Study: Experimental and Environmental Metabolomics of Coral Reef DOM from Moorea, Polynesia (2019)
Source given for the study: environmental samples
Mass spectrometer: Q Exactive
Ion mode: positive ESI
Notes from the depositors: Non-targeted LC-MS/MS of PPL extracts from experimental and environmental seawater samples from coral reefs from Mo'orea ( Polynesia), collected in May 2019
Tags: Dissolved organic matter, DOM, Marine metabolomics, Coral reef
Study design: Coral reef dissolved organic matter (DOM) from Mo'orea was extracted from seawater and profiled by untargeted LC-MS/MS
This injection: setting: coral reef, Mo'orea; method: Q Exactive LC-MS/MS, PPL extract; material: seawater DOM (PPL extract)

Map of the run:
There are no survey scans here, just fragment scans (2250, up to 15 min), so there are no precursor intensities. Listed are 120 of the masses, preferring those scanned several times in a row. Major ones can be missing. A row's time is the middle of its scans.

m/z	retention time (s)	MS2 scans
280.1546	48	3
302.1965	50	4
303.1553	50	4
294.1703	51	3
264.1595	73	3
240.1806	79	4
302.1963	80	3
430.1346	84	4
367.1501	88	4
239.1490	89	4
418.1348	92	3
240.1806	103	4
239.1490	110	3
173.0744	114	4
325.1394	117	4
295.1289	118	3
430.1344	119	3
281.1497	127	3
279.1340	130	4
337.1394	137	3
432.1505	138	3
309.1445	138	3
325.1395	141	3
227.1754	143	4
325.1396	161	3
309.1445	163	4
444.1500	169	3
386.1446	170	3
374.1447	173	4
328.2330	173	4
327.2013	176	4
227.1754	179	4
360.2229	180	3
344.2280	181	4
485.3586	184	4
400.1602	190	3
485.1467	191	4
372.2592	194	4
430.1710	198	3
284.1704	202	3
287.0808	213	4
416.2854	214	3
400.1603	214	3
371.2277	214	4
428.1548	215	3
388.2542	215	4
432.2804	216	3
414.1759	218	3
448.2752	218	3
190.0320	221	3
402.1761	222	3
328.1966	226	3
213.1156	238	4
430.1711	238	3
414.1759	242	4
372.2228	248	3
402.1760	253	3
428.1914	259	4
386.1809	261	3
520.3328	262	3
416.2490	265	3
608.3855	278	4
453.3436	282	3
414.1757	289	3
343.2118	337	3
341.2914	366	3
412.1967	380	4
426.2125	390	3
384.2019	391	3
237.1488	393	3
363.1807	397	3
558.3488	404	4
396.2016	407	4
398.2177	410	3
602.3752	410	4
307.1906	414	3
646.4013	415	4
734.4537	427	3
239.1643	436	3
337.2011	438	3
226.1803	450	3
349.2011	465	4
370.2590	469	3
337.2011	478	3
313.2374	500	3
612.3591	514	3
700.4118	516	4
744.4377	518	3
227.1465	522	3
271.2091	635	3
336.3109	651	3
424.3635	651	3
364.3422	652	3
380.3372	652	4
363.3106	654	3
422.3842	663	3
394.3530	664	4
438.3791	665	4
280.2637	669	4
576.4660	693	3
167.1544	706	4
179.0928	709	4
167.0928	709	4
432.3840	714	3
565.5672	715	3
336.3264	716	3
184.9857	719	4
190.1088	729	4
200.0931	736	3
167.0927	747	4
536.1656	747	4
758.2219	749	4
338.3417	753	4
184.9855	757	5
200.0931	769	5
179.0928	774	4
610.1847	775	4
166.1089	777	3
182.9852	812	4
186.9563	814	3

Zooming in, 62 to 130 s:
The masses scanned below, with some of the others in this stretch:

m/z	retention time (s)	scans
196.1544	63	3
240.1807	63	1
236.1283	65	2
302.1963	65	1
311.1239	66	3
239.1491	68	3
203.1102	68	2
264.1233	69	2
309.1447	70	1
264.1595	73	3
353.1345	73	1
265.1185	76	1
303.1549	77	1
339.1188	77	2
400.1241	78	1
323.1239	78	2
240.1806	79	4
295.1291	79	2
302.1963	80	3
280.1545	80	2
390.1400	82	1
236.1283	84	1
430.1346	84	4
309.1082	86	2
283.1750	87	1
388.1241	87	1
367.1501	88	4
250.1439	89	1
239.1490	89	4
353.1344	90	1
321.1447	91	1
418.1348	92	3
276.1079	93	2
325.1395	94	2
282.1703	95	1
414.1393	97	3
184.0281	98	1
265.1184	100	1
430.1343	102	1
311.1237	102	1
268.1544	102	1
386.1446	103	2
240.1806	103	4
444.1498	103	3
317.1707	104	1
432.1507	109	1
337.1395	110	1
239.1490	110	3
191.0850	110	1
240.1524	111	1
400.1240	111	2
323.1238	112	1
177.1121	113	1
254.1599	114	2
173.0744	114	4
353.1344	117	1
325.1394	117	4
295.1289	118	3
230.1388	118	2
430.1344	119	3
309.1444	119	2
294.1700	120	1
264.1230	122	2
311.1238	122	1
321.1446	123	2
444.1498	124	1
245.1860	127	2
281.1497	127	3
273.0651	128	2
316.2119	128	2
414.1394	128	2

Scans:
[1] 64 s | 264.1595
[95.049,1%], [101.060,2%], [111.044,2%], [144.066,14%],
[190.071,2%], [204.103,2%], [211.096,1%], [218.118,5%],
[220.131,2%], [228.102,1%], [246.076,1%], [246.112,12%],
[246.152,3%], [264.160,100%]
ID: Best ion formula, uncertain: C15H22NO3+. Confidence 0.65.
Annotated peaks:
- 95.049 C6H7O+
- 101.060 C5H9O2+
- 111.044 C6H7O2+
- 144.066 C6H10NO3+
- 204.103 C12H14NO2+
- 218.118 C13H16NO2+
- 264.160 precursor

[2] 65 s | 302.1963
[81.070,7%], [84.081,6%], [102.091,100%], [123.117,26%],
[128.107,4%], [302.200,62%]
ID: Formula candidates: C15H28NO5+, score 0.75. If right, neutral C15H27NO5, [M+H]+. Assuming C15H28NO5+: peaks explained: 123.117 C9H15+, 102.091 C5H12NO+, 84.081 C5H10N+, 81.070 C6H9+. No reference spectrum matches.

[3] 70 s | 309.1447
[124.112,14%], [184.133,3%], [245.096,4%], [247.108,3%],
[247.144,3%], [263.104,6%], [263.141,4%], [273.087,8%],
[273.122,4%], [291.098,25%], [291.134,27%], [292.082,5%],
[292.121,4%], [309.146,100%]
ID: The ion is C15H21N2O5+. A better scan would help confirm this.

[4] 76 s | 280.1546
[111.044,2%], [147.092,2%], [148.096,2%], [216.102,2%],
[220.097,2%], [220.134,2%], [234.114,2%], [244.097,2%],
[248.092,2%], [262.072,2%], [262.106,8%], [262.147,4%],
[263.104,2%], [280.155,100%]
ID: Best ion formula, uncertain: C15H22NO4+.

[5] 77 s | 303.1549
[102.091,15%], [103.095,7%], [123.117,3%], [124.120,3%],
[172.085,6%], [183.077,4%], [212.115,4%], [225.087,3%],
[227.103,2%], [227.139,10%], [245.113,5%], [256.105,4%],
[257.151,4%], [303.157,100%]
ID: C13H23N2O6+; most likely C13H22N2O6 as [M+H]+. No structure assigned. Confidence 0.78. Likely class: Carboxylic acids and derivatives.
Annotated peaks:
- 102.091 C5H12NO+
- 123.117 C9H15+
- 183.077 C8H11N2O3+
- 212.115 C10H16N2O3+•
- 225.087 C10H13N2O4+
- 227.103 C10H15N2O4+
- 227.139 C11H19N2O3+
- 245.113 C10H17N2O5+
- 303.157 precursor

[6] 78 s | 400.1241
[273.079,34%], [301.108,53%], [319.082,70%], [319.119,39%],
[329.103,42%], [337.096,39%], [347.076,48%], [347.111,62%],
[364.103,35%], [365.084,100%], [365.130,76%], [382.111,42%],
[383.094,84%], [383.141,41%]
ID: Best ion formula, uncertain: C17H22NO10+.

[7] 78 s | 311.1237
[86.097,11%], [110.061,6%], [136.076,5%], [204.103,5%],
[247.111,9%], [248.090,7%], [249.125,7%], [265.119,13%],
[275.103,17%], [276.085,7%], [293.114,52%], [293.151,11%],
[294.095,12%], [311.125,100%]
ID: C14H19N2O6+; most likely C14H18N2O6 as [M+H]+. No structure assigned. Confidence 0.85.
Annotated peaks:
- 86.097 C5H12N+
- 110.061 C6H8NO+
- 136.076 C8H10NO+
- 204.103 C12H14NO2+
- 265.119 C13H17N2O4+
- 275.103 C14H15N2O4+
- 293.114 C14H17N2O5+
- 311.125 precursor

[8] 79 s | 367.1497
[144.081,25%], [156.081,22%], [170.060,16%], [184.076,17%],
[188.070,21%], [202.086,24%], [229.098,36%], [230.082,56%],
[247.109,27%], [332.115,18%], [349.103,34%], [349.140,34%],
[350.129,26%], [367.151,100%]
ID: Tentatively Tryptophan 2-C-mannoside, NC(Cc1c(C2OC(CO)C(O)C(O)C2O)[nH]c2ccccc12)C(=O)O (C17H22N2O7, [M+H]+). Confidence 0.58.
Annotated peaks:
- 144.081 C10H10N+
- 156.081 C11H10N+
- 170.060 C11H8NO+
- 184.076 C12H10NO+
- 188.070 C11H10NO2+
- 202.086 C12H12NO2+
- 229.098 C13H13N2O2+
- 230.082 C13H12NO3+
- 247.109 C13H15N2O3+
- 349.140 C17H21N2O6+
- 367.151 precursor
Ranked candidates for C17H22N2O7 [M+H]+:
- Tryptophan 2-C-mannoside, NC(Cc1c(C2OC(CO)C(O)C(O)C2O)[nH]c2ccccc12)C(=O)O (58%)
- O=C(O)C1Cc2c([nH]c3ccccc23)C(C(O)C(O)C(O)C(O)CO)N1 (10%)
- 1-beta-D-Glucopyranosyl-L-tryptophan, NC(Cc1cn(C2OC(CO)C(O)C(O)C2O)c2ccccc12)C(=O)O (6%)
- none of these (26%)

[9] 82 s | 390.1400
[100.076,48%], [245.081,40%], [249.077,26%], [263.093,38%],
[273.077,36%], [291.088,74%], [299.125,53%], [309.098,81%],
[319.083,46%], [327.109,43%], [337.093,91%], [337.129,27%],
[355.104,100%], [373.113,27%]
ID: The ion is C16H24NO10+.

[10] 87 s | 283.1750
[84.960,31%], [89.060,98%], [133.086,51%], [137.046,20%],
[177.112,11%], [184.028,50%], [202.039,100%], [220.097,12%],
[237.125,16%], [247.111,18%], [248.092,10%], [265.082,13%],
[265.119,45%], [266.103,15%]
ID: Low-mass fragments fit 137.046 C5H5N4O+, 133.086 C6H13O3+, 89.060 C4H9O2+. No confident formula. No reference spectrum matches.

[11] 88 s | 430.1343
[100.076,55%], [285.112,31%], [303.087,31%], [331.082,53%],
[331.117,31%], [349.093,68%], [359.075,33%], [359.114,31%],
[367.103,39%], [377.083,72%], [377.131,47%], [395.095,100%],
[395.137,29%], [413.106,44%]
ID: The ion is C18H24NO11+. Confidence 0.98.
Annotated peaks:
- 285.112 C17H17O4+
- 303.087 C16H15O6+
- 331.082 C17H15O7+
- 349.093 C17H17O8+
- 367.103 C17H19O9+

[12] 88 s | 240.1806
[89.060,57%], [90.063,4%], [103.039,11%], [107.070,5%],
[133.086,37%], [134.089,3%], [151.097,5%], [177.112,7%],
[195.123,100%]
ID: [M+NH4]+ of C10H22O5, probably 3,6,9,12-Tetraoxatetradecan-1-ol, CCOCCOCCOCCOCCO. Confidence 0.73. Likely class: Organooxygen compounds.
Annotated peaks:
- 89.060 C4H9O2+
- 103.039 C4H7O3+
- 107.070 C4H11O3+ from *OCCOCCO
- 151.097 C6H15O4+ from *OCCOCCOCCO
- 177.112 C8H17O4+
- 195.123 C8H19O5+
Ranked candidates for C10H22O5 [M+NH4]+:
- 3,6,9,12-Tetraoxatetradecan-1-ol, CCOCCOCCOCCOCCO (73%)
- none of these (27%)

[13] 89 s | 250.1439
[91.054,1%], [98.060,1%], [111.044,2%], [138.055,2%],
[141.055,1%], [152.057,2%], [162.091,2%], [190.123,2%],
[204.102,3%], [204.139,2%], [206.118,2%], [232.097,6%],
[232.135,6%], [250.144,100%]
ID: The ion is C14H20NO3+. Confidence 1.00.
Annotated peaks:
- 91.054 C7H7+
- 98.060 C5H8NO+
- 111.044 C6H7O2+
- 138.055 C7H8NO2+
- 141.055 C7H9O3+
- 162.091 C10H12NO+
- 190.123 C12H16NO+
- 204.102 C12H14NO2+
- 204.139 C13H18NO+
- 206.118 C12H16NO2+
- 250.144 precursor

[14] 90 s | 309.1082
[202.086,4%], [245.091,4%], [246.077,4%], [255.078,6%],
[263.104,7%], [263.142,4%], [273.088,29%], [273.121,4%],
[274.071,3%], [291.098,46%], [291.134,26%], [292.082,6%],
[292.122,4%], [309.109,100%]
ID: C14H17N2O6+; most likely C14H16N2O6 as [M+H]+. No structure assigned. Confidence 0.86.
Annotated peaks:
- 202.086 C12H12NO2+
- 246.077 C13H12NO4+
- 263.104 C13H15N2O4+
- 273.088 C14H13N2O4+
- 274.071 C14H12NO5+
- 291.098 C14H15N2O5+
- 292.082 C14H14NO6+
- 309.109 precursor

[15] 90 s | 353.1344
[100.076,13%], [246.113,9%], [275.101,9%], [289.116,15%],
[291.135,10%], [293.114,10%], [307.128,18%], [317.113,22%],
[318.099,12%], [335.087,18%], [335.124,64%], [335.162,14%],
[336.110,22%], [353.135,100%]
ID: Best ion formula, uncertain: C16H21N2O7+. Confidence 0.60.
Annotated peaks:
- 100.076 C5H10NO+
- 246.113 C14H16NO3+
- 289.116 C12H19NO7+•
- 293.114 C14H17N2O5+
- 317.113 C16H17N2O5+
- 335.124 C16H19N2O6+
- 353.135 precursor

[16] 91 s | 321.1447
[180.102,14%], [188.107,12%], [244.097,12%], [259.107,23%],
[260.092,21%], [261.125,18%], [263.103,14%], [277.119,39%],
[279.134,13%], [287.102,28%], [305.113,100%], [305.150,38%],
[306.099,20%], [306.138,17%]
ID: Best ion formula, uncertain: C16H21N2O5+. The call may need more than this one scan. Confidence 0.67.
Annotated peaks:
- 180.102 C10H14NO2+
- 188.107 C12H14NO+
- 244.097 C14H14NO3+
- 260.092 C14H14NO4+
- 263.103 C13H15N2O4+
- 277.119 C14H17N2O4+
- 279.134 C14H19N2O4+
- 287.102 C15H15N2O4+
- 305.113 C15H17N2O5+

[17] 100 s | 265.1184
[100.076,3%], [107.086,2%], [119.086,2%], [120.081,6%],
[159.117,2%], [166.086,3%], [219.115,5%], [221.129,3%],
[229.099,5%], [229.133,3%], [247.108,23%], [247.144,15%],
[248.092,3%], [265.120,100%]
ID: The ion is C13H17N2O4+. A better scan would help confirm this. Confidence 0.97.
Annotated peaks:
- 100.076 C5H10NO+
- 107.086 C8H11+
- 119.086 C9H11+
- 120.081 C8H10N+
- 159.117 C12H15+
- 166.086 C9H12NO2+
- 221.129 C12H17N2O2+
- 247.108 C13H15N2O3+
- 248.092 C13H14NO4+
- 265.120 precursor

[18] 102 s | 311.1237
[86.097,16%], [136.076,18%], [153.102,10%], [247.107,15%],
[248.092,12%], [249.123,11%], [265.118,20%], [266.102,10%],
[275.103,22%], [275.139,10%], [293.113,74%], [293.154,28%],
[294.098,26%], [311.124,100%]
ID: C14H19N2O6+; most likely C14H18N2O6 as [M+H]+. No structure assigned. Confidence 0.85.
Annotated peaks:
- 86.097 C5H12N+
- 136.076 C8H10NO+
- 153.102 C8H13N2O+
- 247.107 C13H15N2O3+
- 248.092 C13H14NO4+
- 249.123 C13H17N2O3+
- 265.118 C13H17N2O4+
- 266.102 C13H16NO5+
- 275.103 C14H15N2O4+
- 293.113 C14H17N2O5+
- 294.098 C14H16NO6+
- 311.124 precursor

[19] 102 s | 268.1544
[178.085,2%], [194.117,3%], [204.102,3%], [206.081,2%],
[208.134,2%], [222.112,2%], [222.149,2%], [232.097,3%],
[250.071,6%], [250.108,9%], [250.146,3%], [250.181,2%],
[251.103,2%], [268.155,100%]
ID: The ion is C14H22NO4+.

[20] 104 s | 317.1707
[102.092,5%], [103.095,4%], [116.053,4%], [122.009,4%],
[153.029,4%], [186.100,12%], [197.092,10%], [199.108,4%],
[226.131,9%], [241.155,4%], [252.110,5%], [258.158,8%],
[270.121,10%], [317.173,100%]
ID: C14H25N2O6+; most likely C14H24N2O6 as [M+H]+. No structure assigned. Confidence 0.82. Likely class: Carboxylic acids and derivatives.
Annotated peaks:
- 102.092 C5H12NO+
- 122.009 C2H4NO5+
- 153.029 C6H5N2O3+
- 197.092 C9H13N2O3+
- 199.108 C9H15N2O3+
- 226.131 C11H18N2O3+•
- 241.155 C12H21N2O3+
- 252.110 C12H16N2O4+•
- 270.121 C12H18N2O5+•
- 317.173 precursor

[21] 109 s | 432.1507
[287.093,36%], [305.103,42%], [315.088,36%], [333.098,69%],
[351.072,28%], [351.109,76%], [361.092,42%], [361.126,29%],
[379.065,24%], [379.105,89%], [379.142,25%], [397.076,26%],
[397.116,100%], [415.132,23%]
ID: The ion is C18H26NO11+. A better scan would help confirm this.

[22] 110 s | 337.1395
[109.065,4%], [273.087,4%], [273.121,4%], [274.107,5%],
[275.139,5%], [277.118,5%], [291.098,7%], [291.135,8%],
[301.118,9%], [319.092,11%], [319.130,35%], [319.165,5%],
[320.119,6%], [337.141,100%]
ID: Best ion formula, uncertain: C16H21N2O6+. Confidence 0.85.
Annotated peaks:
- 109.065 C7H9O+
- 273.087 C14H13N2O4+
- 273.121 C12H19NO6+•
- 274.107 C15H16NO4+
- 275.139 C15H19N2O3+
- 277.118 C14H17N2O4+
- 291.098 C14H15N2O5+
- 291.135 C15H19N2O4+
- 301.118 C16H17N2O4+
- 319.130 C16H19N2O5+
- 337.141 precursor

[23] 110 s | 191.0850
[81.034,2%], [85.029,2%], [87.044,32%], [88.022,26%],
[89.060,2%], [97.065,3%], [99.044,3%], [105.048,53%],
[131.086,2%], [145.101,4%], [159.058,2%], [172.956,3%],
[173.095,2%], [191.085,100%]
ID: C7H15N2O2S+; most likely C7H14N2O2S as [M+H]+. No structure assigned. Confidence 0.82.
Annotated peaks:
- 87.044 C4H7O2+
- 88.022 C3H6NS+
- 97.065 C6H9O+
- 99.044 C5H7O2+
- 105.048 C3H9N2S+
- 159.058 C6H11N2OS+
- 191.085 precursor

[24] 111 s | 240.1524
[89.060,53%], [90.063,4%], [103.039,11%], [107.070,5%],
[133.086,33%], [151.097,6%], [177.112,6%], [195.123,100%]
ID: [M+H]+ of C10H22O6, probably pentaethylene glycol, OCCOCCOCCOCCOCCO. Confidence 0.80. Likely class: Organooxygen compounds. What was isolated is the M+1 isotope of that ion.

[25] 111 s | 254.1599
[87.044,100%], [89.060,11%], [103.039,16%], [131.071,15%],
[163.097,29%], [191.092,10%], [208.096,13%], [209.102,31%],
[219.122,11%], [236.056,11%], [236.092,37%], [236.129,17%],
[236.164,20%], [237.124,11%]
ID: C10H24NO6+; most likely C10H20O6 as [M+NH4]+. No structure assigned. Confidence 0.76.
Annotated peaks:
- 87.044 C4H7O2+
- 89.060 C4H9O2+
- 103.039 C4H7O3+
- 131.071 C6H11O3+
- 163.097 C7H15O4+
- 191.092 C8H15O5+
- 209.102 C8H17O6+
- 219.122 C10H19O5+

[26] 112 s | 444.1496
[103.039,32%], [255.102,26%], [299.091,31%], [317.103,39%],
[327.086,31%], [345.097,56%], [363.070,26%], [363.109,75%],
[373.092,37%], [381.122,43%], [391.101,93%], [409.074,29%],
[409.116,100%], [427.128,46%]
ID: C19H26NO11+; most likely C19H22O11 as [M+NH4]+. No structure assigned. Confidence 0.97.
Annotated peaks:
- 103.039 C4H7O3+
- 255.102 C16H15O3+
- 299.091 C17H15O5+
- 317.103 C17H17O6+
- 327.086 C18H15O6+
- 345.097 C18H17O7+
- 363.070 C17H15O9+
- 363.109 C18H19O8+
- 373.092 C19H17O8+

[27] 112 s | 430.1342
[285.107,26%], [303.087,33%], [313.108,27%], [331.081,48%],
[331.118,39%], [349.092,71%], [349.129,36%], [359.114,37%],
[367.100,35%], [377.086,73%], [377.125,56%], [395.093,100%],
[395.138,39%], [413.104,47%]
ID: C18H24NO11+; most likely C18H20O11 as [M+NH4]+. No structure assigned. Confidence 0.94.
Annotated peaks:
- 303.087 C16H15O6+
- 331.081 C17H15O7+
- 349.092 C17H17O8+
- 377.086 C18H17O9+

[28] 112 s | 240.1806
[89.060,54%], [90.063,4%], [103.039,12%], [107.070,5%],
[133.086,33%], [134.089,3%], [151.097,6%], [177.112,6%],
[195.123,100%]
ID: [M+NH4]+ of C10H22O5, probably 3,6,9,12-Tetraoxatetradecan-1-ol, CCOCCOCCOCCOCCO. Confidence 0.73. Likely class: Organooxygen compounds.
Annotated peaks:
- 89.060 C4H9O2+
- 103.039 C4H7O3+
- 107.070 C4H11O3+ from *OCCOCCO
- 151.097 C6H15O4+ from *OCCOCCOCCO
- 177.112 C8H17O4+
- 195.123 C8H19O5+
Ranked candidates for C10H22O5 [M+NH4]+:
- 3,6,9,12-Tetraoxatetradecan-1-ol, CCOCCOCCOCCOCCO (73%)
- none of these (27%)

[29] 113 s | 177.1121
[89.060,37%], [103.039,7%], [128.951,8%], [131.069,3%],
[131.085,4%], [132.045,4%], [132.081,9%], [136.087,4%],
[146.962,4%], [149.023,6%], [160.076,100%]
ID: C8H17O4+; most likely C8H16O4 as [M+H]+. No structure assigned. Much of the strong signal is not assigned to this ion.

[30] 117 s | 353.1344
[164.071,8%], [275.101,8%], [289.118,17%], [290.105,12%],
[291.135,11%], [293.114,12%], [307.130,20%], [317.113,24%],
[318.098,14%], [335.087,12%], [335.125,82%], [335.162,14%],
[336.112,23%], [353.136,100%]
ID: Best ion formula, uncertain: C16H21N2O7+. Confidence 0.60.
Annotated peaks:
- 164.071 C9H10NO2+
- 289.118 C15H17N2O4+
- 291.135 C15H19N2O4+
- 293.114 C14H17N2O5+
- 317.113 C16H17N2O5+
- 318.098 C16H16NO6+
- 335.125 C16H19N2O6+
- 353.136 precursor

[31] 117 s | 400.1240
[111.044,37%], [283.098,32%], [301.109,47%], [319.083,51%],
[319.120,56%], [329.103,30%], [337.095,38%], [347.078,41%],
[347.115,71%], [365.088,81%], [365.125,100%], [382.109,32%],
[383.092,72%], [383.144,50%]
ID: Best ion formula, uncertain: C17H22NO10+.

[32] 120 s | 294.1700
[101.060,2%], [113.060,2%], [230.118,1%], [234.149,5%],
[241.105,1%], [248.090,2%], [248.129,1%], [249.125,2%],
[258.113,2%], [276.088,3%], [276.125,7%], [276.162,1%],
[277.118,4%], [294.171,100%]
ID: Best ion formula, uncertain: C16H24NO4+. Confidence 0.78.
Annotated peaks:
- 101.060 C5H9O2+
- 113.060 C6H9O2+
- 230.118 C14H16NO2+
- 234.149 C14H20NO2+
- 294.171 precursor

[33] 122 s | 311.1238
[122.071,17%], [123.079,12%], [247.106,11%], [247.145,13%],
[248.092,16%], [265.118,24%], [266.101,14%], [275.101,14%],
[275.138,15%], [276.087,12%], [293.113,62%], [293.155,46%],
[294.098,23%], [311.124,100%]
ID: C14H19N2O6+; most likely C14H18N2O6 as [M+H]+. No structure assigned. Confidence 0.84.
Annotated peaks:
- 248.092 C13H14NO4+
- 265.118 C13H17N2O4+
- 276.087 C14H14NO5+
- 293.113 C14H17N2O5+
- 294.098 C14H16NO6+
- 311.124 precursor

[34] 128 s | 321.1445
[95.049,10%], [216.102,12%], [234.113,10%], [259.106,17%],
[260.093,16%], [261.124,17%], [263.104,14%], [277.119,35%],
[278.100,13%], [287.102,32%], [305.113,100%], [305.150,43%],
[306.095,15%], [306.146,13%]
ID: The ion is C16H21N2O5+. A better scan would help confirm this. Confidence 0.96.
Annotated peaks:
- 95.049 C6H7O+
- 216.102 C13H14NO2+
- 234.113 C13H16NO3+
- 260.093 C14H14NO4+
- 261.124 C14H17N2O3+
- 277.119 C14H17N2O4+
- 287.102 C15H15N2O4+
- 305.113 C15H17N2O5+

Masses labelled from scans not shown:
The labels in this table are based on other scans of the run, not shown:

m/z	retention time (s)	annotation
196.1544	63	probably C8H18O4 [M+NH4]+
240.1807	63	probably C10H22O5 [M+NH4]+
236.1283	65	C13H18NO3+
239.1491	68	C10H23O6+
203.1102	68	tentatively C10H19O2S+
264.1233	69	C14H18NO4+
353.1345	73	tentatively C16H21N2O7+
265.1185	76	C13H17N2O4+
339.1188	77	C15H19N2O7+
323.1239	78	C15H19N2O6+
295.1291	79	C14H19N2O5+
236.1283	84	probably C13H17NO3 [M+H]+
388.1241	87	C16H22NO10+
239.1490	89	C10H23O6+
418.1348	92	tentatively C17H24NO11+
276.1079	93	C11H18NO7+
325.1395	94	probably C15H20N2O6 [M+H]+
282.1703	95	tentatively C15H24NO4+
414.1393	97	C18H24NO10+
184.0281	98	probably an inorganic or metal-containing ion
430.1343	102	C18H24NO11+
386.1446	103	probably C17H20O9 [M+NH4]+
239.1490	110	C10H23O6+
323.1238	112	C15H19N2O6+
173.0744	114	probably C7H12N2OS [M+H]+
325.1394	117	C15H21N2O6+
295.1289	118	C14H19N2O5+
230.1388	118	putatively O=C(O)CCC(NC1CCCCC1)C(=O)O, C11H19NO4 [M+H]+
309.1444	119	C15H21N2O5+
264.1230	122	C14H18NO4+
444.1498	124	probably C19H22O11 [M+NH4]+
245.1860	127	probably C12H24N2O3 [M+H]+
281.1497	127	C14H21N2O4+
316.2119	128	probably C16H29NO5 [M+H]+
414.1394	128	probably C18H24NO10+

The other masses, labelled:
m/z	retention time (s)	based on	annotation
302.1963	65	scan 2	unknown
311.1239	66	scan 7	probably C14H18N2O6 [M+H]+
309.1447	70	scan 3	probably C15H21N2O5+
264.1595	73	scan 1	tentatively C15H22NO3+
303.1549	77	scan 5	probably C13H22N2O6 [M+H]+
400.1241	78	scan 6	tentatively C17H22NO10+
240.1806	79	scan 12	likely 3,6,9,12-Tetraoxatetradecan-1-ol, C10H22O5 [M+NH4]+, usually a lab contaminant
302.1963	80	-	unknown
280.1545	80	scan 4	tentatively C15H22NO4+
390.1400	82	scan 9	probably C16H24NO10+
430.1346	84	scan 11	C18H24NO11+
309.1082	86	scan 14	probably C14H16N2O6 [M+H]+
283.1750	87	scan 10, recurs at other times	unknown (perhaps background, or a peak's tail)
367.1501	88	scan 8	tentatively Tryptophan 2-C-mannoside, C17H22N2O7 [M+H]+
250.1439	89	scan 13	C14H20NO3+
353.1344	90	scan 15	tentatively C16H21N2O7+
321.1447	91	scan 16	tentatively C16H21N2O5+
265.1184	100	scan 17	probably C13H17N2O4+
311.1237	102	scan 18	probably C14H18N2O6 [M+H]+
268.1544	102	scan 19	probably C14H22NO4+
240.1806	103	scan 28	likely 3,6,9,12-Tetraoxatetradecan-1-ol, C10H22O5 [M+NH4]+, usually a lab contaminant
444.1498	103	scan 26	probably C19H22O11 [M+NH4]+
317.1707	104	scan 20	probably C14H24N2O6 [M+H]+
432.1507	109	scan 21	probably C18H26NO11+
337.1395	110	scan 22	tentatively C16H21N2O6+
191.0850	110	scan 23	probably C7H14N2O2S [M+H]+
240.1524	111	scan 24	perhaps an isotope peak of C10H23O6+
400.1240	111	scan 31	tentatively C17H22NO10+
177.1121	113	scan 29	probably C8H16O4 [M+H]+ (the spectrum may be mixed)
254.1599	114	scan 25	probably C10H20O6 [M+NH4]+
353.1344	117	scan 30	tentatively C16H21N2O7+
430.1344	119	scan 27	probably C18H20O11 [M+NH4]+
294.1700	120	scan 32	tentatively C16H24NO4+
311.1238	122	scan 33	probably C14H18N2O6 [M+H]+
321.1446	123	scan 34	probably C16H21N2O5+
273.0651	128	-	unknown